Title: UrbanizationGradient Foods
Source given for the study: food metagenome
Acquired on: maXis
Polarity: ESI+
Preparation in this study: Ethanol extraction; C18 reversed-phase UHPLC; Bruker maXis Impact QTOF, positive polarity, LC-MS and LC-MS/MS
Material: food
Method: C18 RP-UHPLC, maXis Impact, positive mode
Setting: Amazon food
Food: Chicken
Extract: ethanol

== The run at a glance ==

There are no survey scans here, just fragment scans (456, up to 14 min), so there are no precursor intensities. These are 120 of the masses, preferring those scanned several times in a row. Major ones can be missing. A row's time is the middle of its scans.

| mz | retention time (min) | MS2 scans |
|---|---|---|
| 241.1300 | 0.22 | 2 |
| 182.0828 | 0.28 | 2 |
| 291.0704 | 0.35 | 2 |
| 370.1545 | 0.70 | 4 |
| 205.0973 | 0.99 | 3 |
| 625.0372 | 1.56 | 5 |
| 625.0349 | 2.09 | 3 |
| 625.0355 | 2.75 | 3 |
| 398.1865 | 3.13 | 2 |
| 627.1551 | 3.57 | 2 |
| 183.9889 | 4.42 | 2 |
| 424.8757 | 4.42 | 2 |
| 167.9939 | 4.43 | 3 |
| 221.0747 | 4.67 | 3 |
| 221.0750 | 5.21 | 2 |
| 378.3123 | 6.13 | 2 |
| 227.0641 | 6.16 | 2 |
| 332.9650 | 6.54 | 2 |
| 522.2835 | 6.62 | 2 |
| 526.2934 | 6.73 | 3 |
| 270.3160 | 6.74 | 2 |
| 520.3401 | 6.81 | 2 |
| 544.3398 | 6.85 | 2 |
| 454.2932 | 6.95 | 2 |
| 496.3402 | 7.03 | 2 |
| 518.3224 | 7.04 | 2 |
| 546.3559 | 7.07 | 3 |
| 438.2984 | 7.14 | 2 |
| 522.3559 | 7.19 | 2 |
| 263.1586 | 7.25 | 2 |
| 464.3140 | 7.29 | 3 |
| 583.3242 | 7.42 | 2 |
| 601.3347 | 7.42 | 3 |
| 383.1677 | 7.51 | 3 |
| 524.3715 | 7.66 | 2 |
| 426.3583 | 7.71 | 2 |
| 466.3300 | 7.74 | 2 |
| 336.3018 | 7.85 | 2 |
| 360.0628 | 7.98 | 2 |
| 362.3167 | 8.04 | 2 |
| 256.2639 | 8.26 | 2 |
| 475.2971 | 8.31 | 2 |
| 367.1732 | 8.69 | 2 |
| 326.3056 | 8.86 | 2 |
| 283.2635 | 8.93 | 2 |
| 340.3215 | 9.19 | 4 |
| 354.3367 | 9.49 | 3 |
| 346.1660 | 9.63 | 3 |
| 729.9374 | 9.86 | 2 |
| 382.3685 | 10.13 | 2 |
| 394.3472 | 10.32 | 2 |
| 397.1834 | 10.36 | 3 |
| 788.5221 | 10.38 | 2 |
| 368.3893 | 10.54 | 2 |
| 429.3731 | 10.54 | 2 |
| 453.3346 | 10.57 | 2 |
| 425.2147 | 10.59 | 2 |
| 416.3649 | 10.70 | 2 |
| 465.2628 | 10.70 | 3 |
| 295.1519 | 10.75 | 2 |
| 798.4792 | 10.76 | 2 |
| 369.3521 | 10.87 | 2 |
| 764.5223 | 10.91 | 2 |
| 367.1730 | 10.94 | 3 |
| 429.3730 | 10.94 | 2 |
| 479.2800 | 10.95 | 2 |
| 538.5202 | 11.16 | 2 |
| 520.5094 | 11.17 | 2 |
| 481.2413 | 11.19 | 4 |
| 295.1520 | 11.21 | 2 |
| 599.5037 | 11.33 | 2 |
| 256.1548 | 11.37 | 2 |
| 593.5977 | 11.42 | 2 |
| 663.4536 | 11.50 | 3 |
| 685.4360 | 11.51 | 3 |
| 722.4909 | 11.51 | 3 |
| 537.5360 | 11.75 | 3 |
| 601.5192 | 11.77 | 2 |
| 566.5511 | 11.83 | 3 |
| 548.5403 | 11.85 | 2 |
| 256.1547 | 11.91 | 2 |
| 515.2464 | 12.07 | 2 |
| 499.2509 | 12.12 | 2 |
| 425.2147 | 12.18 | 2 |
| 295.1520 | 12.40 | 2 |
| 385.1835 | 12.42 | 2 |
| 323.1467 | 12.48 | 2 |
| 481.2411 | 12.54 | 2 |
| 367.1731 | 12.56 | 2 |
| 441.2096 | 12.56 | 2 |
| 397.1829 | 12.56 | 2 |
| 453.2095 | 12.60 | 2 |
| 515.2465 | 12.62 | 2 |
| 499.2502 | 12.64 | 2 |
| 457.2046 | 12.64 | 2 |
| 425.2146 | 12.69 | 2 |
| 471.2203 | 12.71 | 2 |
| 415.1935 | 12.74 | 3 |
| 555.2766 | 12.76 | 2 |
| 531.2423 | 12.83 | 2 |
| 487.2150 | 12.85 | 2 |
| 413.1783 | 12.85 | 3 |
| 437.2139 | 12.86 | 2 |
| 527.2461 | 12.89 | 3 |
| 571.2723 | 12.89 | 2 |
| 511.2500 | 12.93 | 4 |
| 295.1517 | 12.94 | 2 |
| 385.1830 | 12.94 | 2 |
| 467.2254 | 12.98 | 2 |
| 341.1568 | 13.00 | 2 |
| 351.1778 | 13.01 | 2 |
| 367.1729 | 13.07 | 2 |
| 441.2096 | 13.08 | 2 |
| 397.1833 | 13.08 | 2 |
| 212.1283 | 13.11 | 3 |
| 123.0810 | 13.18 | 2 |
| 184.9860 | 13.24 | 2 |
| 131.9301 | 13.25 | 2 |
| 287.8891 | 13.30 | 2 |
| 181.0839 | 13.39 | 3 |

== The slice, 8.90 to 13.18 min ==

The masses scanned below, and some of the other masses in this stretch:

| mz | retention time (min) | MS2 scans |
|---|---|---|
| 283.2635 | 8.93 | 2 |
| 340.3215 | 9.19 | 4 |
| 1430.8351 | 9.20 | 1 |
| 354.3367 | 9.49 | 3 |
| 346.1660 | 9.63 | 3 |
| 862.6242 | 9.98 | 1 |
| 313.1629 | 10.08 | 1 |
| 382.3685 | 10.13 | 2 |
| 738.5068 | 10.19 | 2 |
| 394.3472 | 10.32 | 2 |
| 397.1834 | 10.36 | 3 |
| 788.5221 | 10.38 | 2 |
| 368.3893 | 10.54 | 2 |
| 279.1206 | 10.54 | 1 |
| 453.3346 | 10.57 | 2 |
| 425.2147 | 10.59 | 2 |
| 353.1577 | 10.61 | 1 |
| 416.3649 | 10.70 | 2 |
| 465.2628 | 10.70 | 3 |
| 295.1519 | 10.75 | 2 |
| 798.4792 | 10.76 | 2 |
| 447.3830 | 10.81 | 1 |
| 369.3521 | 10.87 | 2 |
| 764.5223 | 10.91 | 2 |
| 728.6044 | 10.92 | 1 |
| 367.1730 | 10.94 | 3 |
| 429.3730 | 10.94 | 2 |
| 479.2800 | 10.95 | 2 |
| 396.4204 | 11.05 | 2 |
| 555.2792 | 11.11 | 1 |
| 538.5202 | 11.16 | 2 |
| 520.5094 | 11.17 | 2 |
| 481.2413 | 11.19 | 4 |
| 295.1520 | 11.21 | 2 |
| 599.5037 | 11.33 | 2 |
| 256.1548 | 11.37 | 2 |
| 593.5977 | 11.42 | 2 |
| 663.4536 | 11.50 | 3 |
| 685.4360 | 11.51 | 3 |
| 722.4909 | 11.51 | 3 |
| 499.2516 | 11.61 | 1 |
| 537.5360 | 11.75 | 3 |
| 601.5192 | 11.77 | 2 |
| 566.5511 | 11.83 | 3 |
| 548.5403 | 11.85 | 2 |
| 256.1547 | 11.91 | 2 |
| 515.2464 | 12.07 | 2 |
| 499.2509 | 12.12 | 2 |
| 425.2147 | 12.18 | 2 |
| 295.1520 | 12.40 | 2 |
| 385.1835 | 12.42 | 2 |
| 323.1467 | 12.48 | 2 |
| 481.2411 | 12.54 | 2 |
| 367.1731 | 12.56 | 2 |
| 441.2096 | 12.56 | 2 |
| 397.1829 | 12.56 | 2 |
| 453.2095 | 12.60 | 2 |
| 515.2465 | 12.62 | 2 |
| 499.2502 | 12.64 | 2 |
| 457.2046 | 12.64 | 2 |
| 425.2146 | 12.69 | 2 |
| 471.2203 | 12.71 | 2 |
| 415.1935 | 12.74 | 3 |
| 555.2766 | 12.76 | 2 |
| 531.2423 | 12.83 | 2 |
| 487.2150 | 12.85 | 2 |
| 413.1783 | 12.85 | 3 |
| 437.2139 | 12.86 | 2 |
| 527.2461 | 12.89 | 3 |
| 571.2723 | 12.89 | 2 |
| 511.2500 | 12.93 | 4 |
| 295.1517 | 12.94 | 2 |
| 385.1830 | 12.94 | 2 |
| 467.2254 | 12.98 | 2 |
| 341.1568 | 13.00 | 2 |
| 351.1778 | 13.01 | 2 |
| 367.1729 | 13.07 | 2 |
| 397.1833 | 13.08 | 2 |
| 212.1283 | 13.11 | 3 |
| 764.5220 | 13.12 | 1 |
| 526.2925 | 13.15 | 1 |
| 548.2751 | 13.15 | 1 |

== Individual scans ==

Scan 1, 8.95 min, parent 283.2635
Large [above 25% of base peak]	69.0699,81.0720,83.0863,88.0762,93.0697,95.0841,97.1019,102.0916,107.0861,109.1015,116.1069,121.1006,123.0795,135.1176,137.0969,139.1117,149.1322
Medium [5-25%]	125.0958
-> Composition C18H35O2+; not identified further. Confidence 1.00.
Peaks: 69.0699 C5H9+; 83.0863 C6H11+; 93.0697 C7H9+; 97.1019 C7H13+; 107.0861 C8H11+; 109.1015 C8H13+; 121.1006 C9H13+; 125.0958 C8H13O+; 135.1176 C10H15+; 137.0969 C9H13O+; 139.1117 C9H15O+; 149.1322 C11H17+

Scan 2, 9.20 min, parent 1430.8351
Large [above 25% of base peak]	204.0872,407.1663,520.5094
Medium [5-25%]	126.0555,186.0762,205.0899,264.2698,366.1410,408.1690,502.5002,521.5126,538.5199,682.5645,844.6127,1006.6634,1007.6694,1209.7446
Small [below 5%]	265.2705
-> Ion C68H124N3O28+, likely [M+H]+ of C68H123N3O28; structure open. Confidence 0.98.
Peaks: 126.0555 C6H8NO2+; 186.0762 C8H12NO4+; 204.0872 C8H14NO5+; 264.2698 C18H34N+; 366.1410 C14H24NO10+; 502.5002 C34H64NO+; 1006.6634 C47H96N3O19+
Candidates for C68H123N3O28 [M+H]+, with the chance of each: Forssman d18:1/16:0, CCCCCCCCCCCCCC=CC(O)C(COC1OC(CO)C(OC2OC(CO)C(OC3OC(CO)C(O)C(OC4OC(CO)C(O)C(OC5OC(CO)C(O)C(O)C5NC(C)=O)C4NC(C)=O)C3O)C(O)C2O)C(O)C1O)NC(=O)CCCCCCCCCCCCCCC: 19%; i-Forssman d18:1/16:0, CCCCCCCCCCCCCC=CC(O)C(COC1OC(CO)C(OC2OC(CO)C(O)C(OC3OC(CO)C(O)C(OC4OC(CO)C(O)C(OC5OC(CO)C(O)C(O)C5NC(C)=O)C4NC(C)=O)C3O)C2O)C(O)C1O)NC(=O)CCCCCCCCCCCCCCC: 17%; CCCCCCCCCCCCCC=CC(O)C(COC1OC(CO)C(OC2OC(CO)C(OC3OC(CO)C(O)C(OC4OC(COC5OC(CO)C(O)C(O)C5NC(C)=O)C(O)C(O)C4NC(C)=O)C3O)C(O)C2O)C(O)C1O)NC(=O)CCCCCCCCCCCCCCC: 4%; none of these: 60%

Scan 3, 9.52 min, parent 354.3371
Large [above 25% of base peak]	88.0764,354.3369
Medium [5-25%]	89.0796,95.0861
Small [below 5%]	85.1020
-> Composition C22H44NO2+; not identified further. Confidence 1.00.
Peaks: 85.1020 C6H13+; 88.0764 C4H10NO+; 95.0861 C7H11+; 354.3369 C22H44NO2+ (precursor)

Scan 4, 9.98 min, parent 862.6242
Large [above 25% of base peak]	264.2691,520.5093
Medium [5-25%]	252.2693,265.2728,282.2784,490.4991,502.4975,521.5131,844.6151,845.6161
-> Lipid Hex2Cer 18:1;O2/16:0 (C46H87NO13, [M+H]+), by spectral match.
Peaks: 252.2693 C17H34N+; 264.2691 C18H34N+; 490.4991 C33H64NO+; 502.4975 C34H64NO+; 520.5093 C34H66NO2+; 844.6151 C46H86NO12+ (loss of H2O)

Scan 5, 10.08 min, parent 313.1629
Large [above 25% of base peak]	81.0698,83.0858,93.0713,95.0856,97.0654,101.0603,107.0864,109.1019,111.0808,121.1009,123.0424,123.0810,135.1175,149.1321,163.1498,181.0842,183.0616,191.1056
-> Tentative composition C14H26NaO6+. This spectrum alone may not be enough to confirm it. Confidence 0.65.
Peaks: 81.0698 C6H9+; 83.0858 C6H11+; 95.0856 C7H11+; 97.0654 C6H9O+; 101.0603 C5H9O2+; 107.0864 C8H11+; 109.1019 C8H13+; 111.0808 C7H11O+; 121.1009 C9H13+; 135.1175 C10H15+; 149.1321 C11H17+; 181.0842 C8H14NaO3+; 191.1056 C10H16NaO2+

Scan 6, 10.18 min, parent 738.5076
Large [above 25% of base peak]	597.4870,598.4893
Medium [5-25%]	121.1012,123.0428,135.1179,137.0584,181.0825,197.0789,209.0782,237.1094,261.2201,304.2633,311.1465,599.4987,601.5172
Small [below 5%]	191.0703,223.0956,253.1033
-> phosphatidylethanolamine; PE 36:5; C41H72NO8P; [M+H]+.
Peaks: 121.1012 C9H13+; 135.1179 C10H15+; 191.0703 C11H11O3+; 304.2633 C20H34NO+

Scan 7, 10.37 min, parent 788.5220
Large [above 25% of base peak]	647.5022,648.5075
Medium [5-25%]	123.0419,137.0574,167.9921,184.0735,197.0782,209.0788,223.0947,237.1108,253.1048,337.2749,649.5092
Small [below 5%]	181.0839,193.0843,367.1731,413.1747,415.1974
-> Tentative composition C45H75NO8P+.

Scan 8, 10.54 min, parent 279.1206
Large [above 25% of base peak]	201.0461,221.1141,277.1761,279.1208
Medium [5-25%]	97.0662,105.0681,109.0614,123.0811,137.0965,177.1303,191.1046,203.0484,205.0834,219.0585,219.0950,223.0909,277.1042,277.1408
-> Fragments with one fitting formula: 137.0965 C9H13O+.

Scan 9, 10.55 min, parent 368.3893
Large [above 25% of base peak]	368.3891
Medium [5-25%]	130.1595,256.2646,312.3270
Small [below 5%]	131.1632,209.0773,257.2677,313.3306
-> Ion C24H50NO+, likely [M+H]+ of C24H49NO; structure open. Confidence 0.99. Class: Fatty Acyls.
Peaks: 130.1595 C8H20N+; 256.2646 C16H34NO+; 312.3270 C20H42NO+ (loss of C4H8); 368.3891 C24H50NO+ (precursor)
Candidates for C24H49NO [M+H]+, with the chance of each: N,N-dibutylhexadecanamide, CCCCCCCCCCCCCCCC(=O)N(CCCC)CCCC: 29%; CCCCCCCCCCCCCCCC(=O)N(CC(C)C)CC(C)C (in silico): 10%; none of these: 61%

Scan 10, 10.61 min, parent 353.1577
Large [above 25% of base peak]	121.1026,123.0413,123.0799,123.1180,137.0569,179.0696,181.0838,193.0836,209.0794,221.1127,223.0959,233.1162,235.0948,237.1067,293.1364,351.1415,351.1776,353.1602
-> Tentative composition C16H26NaO7+. Confidence 0.54.
Peaks: 123.1180 C9H15+; 181.0838 C8H14NaO3+; 193.0836 C9H14NaO3+; 233.1162 C12H18NaO3+; 235.0948 C11H16NaO4+; 293.1364 C14H22NaO5+ (loss of C2H4O2); 353.1602 C16H26NaO7+ (precursor)

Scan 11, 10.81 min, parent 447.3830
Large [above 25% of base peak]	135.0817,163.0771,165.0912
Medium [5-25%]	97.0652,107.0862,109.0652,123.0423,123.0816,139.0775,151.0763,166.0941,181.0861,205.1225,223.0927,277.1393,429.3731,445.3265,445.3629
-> Composition C29H51O3+; not identified further. Confidence 0.99.
Peaks: 97.0652 C6H9O+; 107.0862 C8H11+; 109.0652 C7H9O+; 135.0817 C9H11O+; 151.0763 C9H11O2+; 165.0912 C10H13O2+; 181.0861 C10H13O3+; 205.1225 C13H17O2+; 429.3731 C29H49O2+ (loss of H2O)
Candidates for C29H50O3 [M+H]+, with the chance of each: Tocopherylquinone, CC1=C(C)C(=O)C(CCC(C)(O)CCCC(C)CCCC(C)CCCC(C)C)=C(C)C1=O: 22%; 13-hydroxy-alpha-tocopherol, Cc1c(C)c2c(c(C)c1O)CCC(C)(CCCC(C)CCCC(C)CCCC(C)CO)O2: 9%; Cc1c(O)c(C)c2c(c1CO)OC(C)(CCCC(C)CCCC(C)CCCC(C)C)CC2: 7%; Cc1c(C)c2c(c(C)c1O)CCC(C)(CCCC(C)CC(O)CC(C)CCCC(C)C)O2: 6%; Cc1c(C)c2c(c(CO)c1O)CCC(C)(CCCC(C)CCCC(C)CCCC(C)C)O2 (in silico): 4%; none of these: 52%

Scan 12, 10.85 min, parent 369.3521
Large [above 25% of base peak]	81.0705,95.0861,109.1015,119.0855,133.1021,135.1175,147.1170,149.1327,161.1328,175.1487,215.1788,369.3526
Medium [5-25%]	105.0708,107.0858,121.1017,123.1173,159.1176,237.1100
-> Composition C27H45+; not identified further. Confidence 1.00.
Peaks: 81.0705 C6H9+; 95.0861 C7H11+; 105.0708 C8H9+; 107.0858 C8H11+; 109.1015 C8H13+; 119.0855 C9H11+; 121.1017 C9H13+; 123.1173 C9H15+; 133.1021 C10H13+; 135.1175 C10H15+; 147.1170 C11H15+; 149.1327 C11H17+; 159.1176 C12H15+; 161.1328 C12H17+; 175.1487 C13H19+; 369.3526 C27H45+ (precursor)

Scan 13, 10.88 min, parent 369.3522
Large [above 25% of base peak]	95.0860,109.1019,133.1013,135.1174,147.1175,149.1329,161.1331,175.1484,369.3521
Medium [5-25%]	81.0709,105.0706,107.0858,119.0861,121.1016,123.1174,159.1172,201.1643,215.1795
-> Composition C27H45+; not identified further. Confidence 1.00.
Peaks: 81.0709 C6H9+; 95.0860 C7H11+; 105.0706 C8H9+; 107.0858 C8H11+; 109.1019 C8H13+; 119.0861 C9H11+; 121.1016 C9H13+; 123.1174 C9H15+; 133.1013 C10H13+; 135.1174 C10H15+; 147.1175 C11H15+; 149.1329 C11H17+; 159.1172 C12H15+; 161.1331 C12H17+; 175.1484 C13H19+; 201.1643 C15H21+; 215.1795 C16H23+; 369.3521 C27H45+ (precursor)

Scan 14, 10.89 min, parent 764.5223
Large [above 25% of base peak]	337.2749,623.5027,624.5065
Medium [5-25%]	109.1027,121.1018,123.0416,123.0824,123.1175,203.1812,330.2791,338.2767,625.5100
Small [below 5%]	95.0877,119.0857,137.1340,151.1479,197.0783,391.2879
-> PE 38:6, C43H74NO8P, [M+H]+; phosphatidylethanolamine by its class-specific fragments.
Peaks: 119.0857 C9H11+; 121.1018 C9H13+; 123.1175 C9H15+; 151.1479 C11H19+; 330.2791 C22H36NO+; 337.2749 C21H37O3+

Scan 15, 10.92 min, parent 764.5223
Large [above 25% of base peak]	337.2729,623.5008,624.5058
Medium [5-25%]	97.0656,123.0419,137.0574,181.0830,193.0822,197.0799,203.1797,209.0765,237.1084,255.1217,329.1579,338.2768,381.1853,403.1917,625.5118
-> phosphatidylethanolamine; PE 38:6; C43H74NO8P; [M+H]+.
Peaks: 97.0656 C6H9O+; 203.1797 C15H23+; 403.1917 C26H27O4+

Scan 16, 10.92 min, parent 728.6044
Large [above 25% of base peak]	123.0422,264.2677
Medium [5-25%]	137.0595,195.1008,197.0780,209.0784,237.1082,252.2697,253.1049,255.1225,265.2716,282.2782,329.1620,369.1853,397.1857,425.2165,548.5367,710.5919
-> Level 3: HexCer 18:1;O2/18:0 | C42H81NO8 | [M+H]+.
Peaks: 252.2697 C17H34N+; 255.1225 C13H19O5+; 329.1620 C16H25O7+; 710.5919 C42H80NO7+ (loss of H2O)

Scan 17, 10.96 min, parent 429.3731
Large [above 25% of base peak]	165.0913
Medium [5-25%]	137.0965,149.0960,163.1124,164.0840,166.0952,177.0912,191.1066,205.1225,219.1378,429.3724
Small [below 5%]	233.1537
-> Composition C29H49O2+; not identified further. Confidence 0.96.
Peaks: 137.0965 C9H13O+; 149.0960 C10H13O+; 163.1124 C11H15O+; 164.0840 C10H12O2+•; 165.0913 C10H13O2+; 177.0912 C11H13O2+; 191.1066 C12H15O2+; 205.1225 C13H17O2+; 219.1378 C14H19O2+; 233.1537 C15H21O2+; 429.3724 C29H49O2+ (precursor)

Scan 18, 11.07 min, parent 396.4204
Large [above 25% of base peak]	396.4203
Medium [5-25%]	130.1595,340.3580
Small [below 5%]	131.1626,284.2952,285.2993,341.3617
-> Ion C26H54NO+, likely [M+H]+ of C26H53NO; structure open. Confidence 0.97.
Peaks: 130.1595 C8H20N+; 284.2952 C18H38NO+; 340.3580 C22H46NO+ (loss of C4H8); 396.4203 C26H54NO+ (precursor)
Candidates for C26H53NO [M+H]+, with the chance of each: N,N-dibutyloctadecanamide, CCCCCCCCCCCCCCCCCC(=O)N(CCCC)CCCC: 24%; N,N-bis(2-methylpropyl)octadecanamide, CCCCCCCCCCCCCCCCCC(=O)N(CC(C)C)CC(C)C: 21%; N,N-di(butan-2-yl)octadecanamide, CCCCCCCCCCCCCCCCCC(=O)N(C(C)CC)C(C)CC: 4%; none of these: 51%

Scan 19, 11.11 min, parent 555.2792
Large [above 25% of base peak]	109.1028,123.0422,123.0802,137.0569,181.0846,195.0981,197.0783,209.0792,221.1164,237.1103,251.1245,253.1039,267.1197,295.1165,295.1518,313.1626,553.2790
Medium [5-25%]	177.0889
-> No annotation.

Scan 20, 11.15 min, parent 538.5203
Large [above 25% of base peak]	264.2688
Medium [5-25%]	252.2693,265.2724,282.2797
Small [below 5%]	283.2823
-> Lipid: Cer 18:1;O2/16:0 (C34H67NO3, [M+H]+).
Peaks: 252.2693 C17H34N+; 264.2688 C18H34N+; 282.2797 C18H36NO+

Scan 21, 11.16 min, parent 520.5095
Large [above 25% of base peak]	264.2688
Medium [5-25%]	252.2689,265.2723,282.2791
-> Comes out with scan 20, and the two masses fit one molecule, C34H67NO3, as [M+H]+ there and [M+H-H2O]+ here. [M+H-H2O]+ of Cer 18:1;O2/16:0, C34H67NO3 (rule-based lipid annotation).
Peaks: 252.2689 C17H34N+; 264.2688 C18H34N+; 282.2791 C18H36NO+

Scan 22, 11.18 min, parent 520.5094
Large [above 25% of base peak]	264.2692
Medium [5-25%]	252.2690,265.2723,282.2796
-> Elutes with scan 20, and together they fit one molecule, C34H67NO3, as [M+H]+ there and [M+H-H2O]+ here. The fragments point to ceramide: Cer 18:1;O2/16:0, C34H67NO3, [M+H-H2O]+.
Peaks: 252.2690 C17H34N+; 264.2692 C18H34N+; 282.2796 C18H36NO+

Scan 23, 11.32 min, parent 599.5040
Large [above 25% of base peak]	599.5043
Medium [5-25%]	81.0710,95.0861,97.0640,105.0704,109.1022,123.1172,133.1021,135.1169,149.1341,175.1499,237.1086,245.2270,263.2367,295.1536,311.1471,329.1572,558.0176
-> Composition C39H67O4+; not identified further. Confidence 0.93.
Peaks: 81.0710 C6H9+; 95.0861 C7H11+; 105.0704 C8H9+; 109.1022 C8H13+; 123.1172 C9H15+; 133.1021 C10H13+; 135.1169 C10H15+; 245.2270 C18H29+; 263.2367 C18H31O+; 599.5043 C39H67O4+ (precursor)

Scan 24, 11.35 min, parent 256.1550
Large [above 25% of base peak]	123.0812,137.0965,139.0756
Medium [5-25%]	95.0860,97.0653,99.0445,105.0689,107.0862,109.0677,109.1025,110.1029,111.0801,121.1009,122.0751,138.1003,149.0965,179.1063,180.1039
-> Composition C13H22NO4+; not identified further. Confidence 0.97.
Peaks: 95.0860 C7H11+; 97.0653 C6H9O+; 99.0445 C5H7O2+; 107.0862 C8H11+; 111.0801 C7H11O+; 121.1009 C9H13+; 137.0965 C9H13O+; 139.0756 C8H11O2+; 149.0965 C10H13O+; 179.1063 C11H15O2+ (loss of C2H7NO2)

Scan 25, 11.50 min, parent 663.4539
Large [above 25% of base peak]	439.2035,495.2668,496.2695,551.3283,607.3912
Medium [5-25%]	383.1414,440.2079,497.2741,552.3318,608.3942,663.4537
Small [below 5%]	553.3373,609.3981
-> [M+H]+, C42H63O4P, c1cc(C(C)(C)C)cc(C(C)(C)C)c1OP(=O)(Oc1ccc(C(C)(C)C)cc1C(C)(C)C)Oc1ccc(C(C)(C)C)cc1C(C)(C)C, Tris(2,4-di-tert-butylphenyl)phosphate [level 2].
Peaks: 383.1414 C22H24O4P+; 439.2035 C26H32O4P+; 495.2668 C30H40O4P+; 551.3283 C34H48O4P+; 607.3912 C38H56O4P+ (loss of C4H8); 663.4537 C42H64O4P+ (precursor)

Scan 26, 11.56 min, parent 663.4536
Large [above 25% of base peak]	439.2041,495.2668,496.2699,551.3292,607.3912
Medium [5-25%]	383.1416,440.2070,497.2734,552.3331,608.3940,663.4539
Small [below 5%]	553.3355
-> Putatively Tris(2,4-di-tert-butylphenyl)phosphate (C42H63O4P, [M+H]+): CC(C)(C)c1ccc(OP(=O)(Oc2ccc(C(C)(C)C)cc2C(C)(C)C)Oc2ccc(C(C)(C)C)cc2C(C)(C)C)c(C(C)(C)C)c1.
Peaks: 383.1416 C22H24O4P+; 439.2041 C26H32O4P+; 495.2668 C30H40O4P+; 551.3292 C34H48O4P+; 607.3912 C38H56O4P+ (loss of C4H8); 663.4539 C42H64O4P+ (precursor)

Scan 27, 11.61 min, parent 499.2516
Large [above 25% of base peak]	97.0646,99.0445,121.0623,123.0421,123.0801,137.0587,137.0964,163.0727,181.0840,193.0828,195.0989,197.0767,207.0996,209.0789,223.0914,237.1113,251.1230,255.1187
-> Fragments with one fitting formula: 137.0964 C9H13O+, 99.0445 C5H7O2+.

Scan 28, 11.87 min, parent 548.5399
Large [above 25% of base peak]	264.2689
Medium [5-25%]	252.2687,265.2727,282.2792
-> [M+H-H2O]+ of Cer 18:1;O2/18:0, C36H71NO3 (rule-based lipid annotation).
Peaks: 252.2687 C17H34N+; 264.2689 C18H34N+; 282.2792 C18H36NO+

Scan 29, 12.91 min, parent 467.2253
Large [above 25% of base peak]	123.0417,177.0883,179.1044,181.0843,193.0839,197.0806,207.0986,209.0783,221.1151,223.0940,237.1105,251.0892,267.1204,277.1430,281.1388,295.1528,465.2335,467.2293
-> Tentative formulas, best first: C22H36NaO9+, score 0.26.

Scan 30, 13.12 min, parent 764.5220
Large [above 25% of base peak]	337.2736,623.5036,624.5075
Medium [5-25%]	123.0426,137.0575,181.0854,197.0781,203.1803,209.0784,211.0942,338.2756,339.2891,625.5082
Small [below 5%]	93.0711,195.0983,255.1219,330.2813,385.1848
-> Level 3: PE 38:6 | C43H74NO8P | [M+H]+.
Peaks: 93.0711 C7H9+; 203.1803 C15H23+; 330.2813 C22H36NO+; 337.2736 C21H37O3+; 339.2891 C21H39O3+

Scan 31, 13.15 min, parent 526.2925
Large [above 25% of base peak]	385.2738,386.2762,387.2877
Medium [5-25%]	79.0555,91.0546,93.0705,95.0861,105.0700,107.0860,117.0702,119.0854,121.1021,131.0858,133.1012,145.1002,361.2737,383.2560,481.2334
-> LPE 22:6, C27H44NO7P, [M+H]+; lysophosphatidylethanolamine by its class-specific fragments.
Peaks: 91.0546 C7H7+; 93.0705 C7H9+; 95.0861 C7H11+; 105.0700 C8H9+; 107.0860 C8H11+; 117.0702 C9H9+; 119.0854 C9H11+; 121.1021 C9H13+; 131.0858 C10H11+; 133.1012 C10H13+; 361.2737 C23H37O3+; 383.2560 C18H40O6P+; 385.2738 C25H37O3+

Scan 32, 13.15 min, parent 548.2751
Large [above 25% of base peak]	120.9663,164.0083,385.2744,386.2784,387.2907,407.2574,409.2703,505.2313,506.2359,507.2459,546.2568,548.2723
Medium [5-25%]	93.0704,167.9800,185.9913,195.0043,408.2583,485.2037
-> Comes out with scan 31, and the two masses fit one molecule, C27H44NO7P, as [M+H]+ there and [M+Na]+ here. Tentatively the lipid LPE 22:6 (C27H44NO7P, [M+Na]+).

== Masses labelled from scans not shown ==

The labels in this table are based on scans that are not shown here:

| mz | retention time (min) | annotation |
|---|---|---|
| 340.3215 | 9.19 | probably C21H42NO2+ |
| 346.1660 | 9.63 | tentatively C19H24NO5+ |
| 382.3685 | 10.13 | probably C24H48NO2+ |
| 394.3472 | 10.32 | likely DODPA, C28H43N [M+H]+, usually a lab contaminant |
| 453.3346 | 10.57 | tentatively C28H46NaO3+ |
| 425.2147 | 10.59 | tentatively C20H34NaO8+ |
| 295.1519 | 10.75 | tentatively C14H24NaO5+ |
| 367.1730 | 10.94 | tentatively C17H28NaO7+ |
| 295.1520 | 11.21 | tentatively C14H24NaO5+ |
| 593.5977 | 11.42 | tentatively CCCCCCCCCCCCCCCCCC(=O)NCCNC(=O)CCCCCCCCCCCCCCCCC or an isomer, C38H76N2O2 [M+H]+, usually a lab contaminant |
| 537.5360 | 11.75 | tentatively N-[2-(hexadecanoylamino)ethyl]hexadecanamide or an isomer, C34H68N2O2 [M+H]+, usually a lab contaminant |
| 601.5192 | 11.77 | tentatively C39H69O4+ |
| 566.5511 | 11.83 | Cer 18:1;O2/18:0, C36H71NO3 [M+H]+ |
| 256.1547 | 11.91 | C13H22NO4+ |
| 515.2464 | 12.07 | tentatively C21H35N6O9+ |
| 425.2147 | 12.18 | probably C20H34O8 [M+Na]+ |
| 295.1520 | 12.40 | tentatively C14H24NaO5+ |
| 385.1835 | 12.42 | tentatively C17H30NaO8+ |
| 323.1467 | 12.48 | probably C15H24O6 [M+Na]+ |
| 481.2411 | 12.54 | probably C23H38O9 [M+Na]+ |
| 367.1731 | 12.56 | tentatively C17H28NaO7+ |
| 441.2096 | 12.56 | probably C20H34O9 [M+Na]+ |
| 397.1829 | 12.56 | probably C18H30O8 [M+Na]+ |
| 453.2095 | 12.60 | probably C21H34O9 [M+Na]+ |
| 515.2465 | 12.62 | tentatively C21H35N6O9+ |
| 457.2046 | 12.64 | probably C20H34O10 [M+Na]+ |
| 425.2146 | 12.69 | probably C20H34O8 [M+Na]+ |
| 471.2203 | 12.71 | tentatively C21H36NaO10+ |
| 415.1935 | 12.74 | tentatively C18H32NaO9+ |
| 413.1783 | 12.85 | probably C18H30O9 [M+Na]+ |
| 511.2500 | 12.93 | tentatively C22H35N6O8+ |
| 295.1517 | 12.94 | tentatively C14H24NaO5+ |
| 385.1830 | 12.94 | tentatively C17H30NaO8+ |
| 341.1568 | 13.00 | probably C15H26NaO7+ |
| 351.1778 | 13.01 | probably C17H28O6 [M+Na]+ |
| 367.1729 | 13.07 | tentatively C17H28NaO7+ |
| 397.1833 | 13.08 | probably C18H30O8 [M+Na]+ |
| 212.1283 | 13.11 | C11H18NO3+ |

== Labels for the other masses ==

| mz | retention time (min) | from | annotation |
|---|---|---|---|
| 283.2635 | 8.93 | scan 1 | C18H35O2+ |
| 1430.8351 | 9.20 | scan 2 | probably C68H123N3O28 [M+H]+ |
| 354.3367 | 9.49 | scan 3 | C22H44NO2+ |
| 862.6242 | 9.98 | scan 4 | putatively Hex2Cer 18:1;O2/16:0, C46H87NO13 [M+H]+ |
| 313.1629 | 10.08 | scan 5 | tentatively C14H26NaO6+ |
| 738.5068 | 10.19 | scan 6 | PE 36:5, C41H72NO8P [M+H]+ |
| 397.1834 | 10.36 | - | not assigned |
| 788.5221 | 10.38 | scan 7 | tentatively C45H75NO8P+ |
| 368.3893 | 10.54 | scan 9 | probably C24H49NO [M+H]+ |
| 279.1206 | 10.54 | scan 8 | not assigned |
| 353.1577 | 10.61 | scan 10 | tentatively C16H26NaO7+ |
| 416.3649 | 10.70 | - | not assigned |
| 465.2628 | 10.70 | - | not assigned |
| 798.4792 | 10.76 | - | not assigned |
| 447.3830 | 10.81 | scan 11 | C29H51O3+ |
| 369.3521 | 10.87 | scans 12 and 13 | C27H45+ |
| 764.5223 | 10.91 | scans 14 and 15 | PE 38:6, C43H74NO8P [M+H]+ |
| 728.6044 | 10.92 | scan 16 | HexCer 18:1;O2/18:0, C42H81NO8 [M+H]+ |
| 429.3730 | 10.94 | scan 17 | C29H49O2+ |
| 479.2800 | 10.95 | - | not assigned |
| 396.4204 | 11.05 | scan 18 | probably C26H53NO [M+H]+ |
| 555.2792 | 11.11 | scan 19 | not assigned |
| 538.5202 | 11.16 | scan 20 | Cer 18:1;O2/16:0, C34H67NO3 [M+H]+ |
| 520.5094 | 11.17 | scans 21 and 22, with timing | probably [M+H-H2O]+ of the molecule that gives 538.5202 (Cer 18:1;O2/16:0) |
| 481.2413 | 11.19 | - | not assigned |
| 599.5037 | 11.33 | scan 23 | C39H67O4+ |
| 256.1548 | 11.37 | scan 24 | C13H22NO4+ |
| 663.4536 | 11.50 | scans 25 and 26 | putatively Tris(2,4-di-tert-butylphenyl)phosphate, C42H63O4P [M+H]+, usually a lab contaminant |
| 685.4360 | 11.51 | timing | probably [M+Na]+ of the molecule that gives 663.4536 (putatively Tris(2,4-di-tert-butylphenyl)phosphate), usually a lab contaminant |
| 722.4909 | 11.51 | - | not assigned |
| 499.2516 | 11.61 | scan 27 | not assigned |
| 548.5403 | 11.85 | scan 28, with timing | probably [M+H-H2O]+ of the molecule that gives 566.5511 (Cer 18:1;O2/18:0) |
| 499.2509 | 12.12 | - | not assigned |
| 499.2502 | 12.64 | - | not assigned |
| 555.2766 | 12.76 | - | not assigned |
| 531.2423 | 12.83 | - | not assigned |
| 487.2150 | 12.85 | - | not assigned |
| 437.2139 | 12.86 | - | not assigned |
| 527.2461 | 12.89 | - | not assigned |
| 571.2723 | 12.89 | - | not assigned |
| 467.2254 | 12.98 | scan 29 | not assigned |
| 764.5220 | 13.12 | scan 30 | PE 38:6, C43H74NO8P [M+H]+ |
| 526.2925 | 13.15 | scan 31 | LPE 22:6, C27H44NO7P [M+H]+ |
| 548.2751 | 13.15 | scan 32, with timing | probably [M+Na]+ of the molecule that gives 526.2925 (LPE 22:6) |

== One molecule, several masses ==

- At 11.16 min, 2 masses probably come from one molecule, Cer 18:1;O2/16:0 (C34H67NO3): 538.5202 [M+H]+ and 520.5094 [M+H-H2O]+.
- At 11.50 min, 2 masses probably come from one molecule, putatively Tris(2,4-di-tert-butylphenyl)phosphate (C42H63O4P), usually a lab contaminant: 663.4536 [M+H]+ and 685.4360 [M+Na]+.
- At 11.83 min, 2 masses probably come from one molecule, Cer 18:1;O2/18:0 (C36H71NO3): 566.5511 [M+H]+ and 548.5403 [M+H-H2O]+.
- At 13.15 min, 2 masses probably come from one molecule, LPE 22:6 (C27H44NO7P): 526.2925 [M+H]+ and 548.2751 [M+Na]+.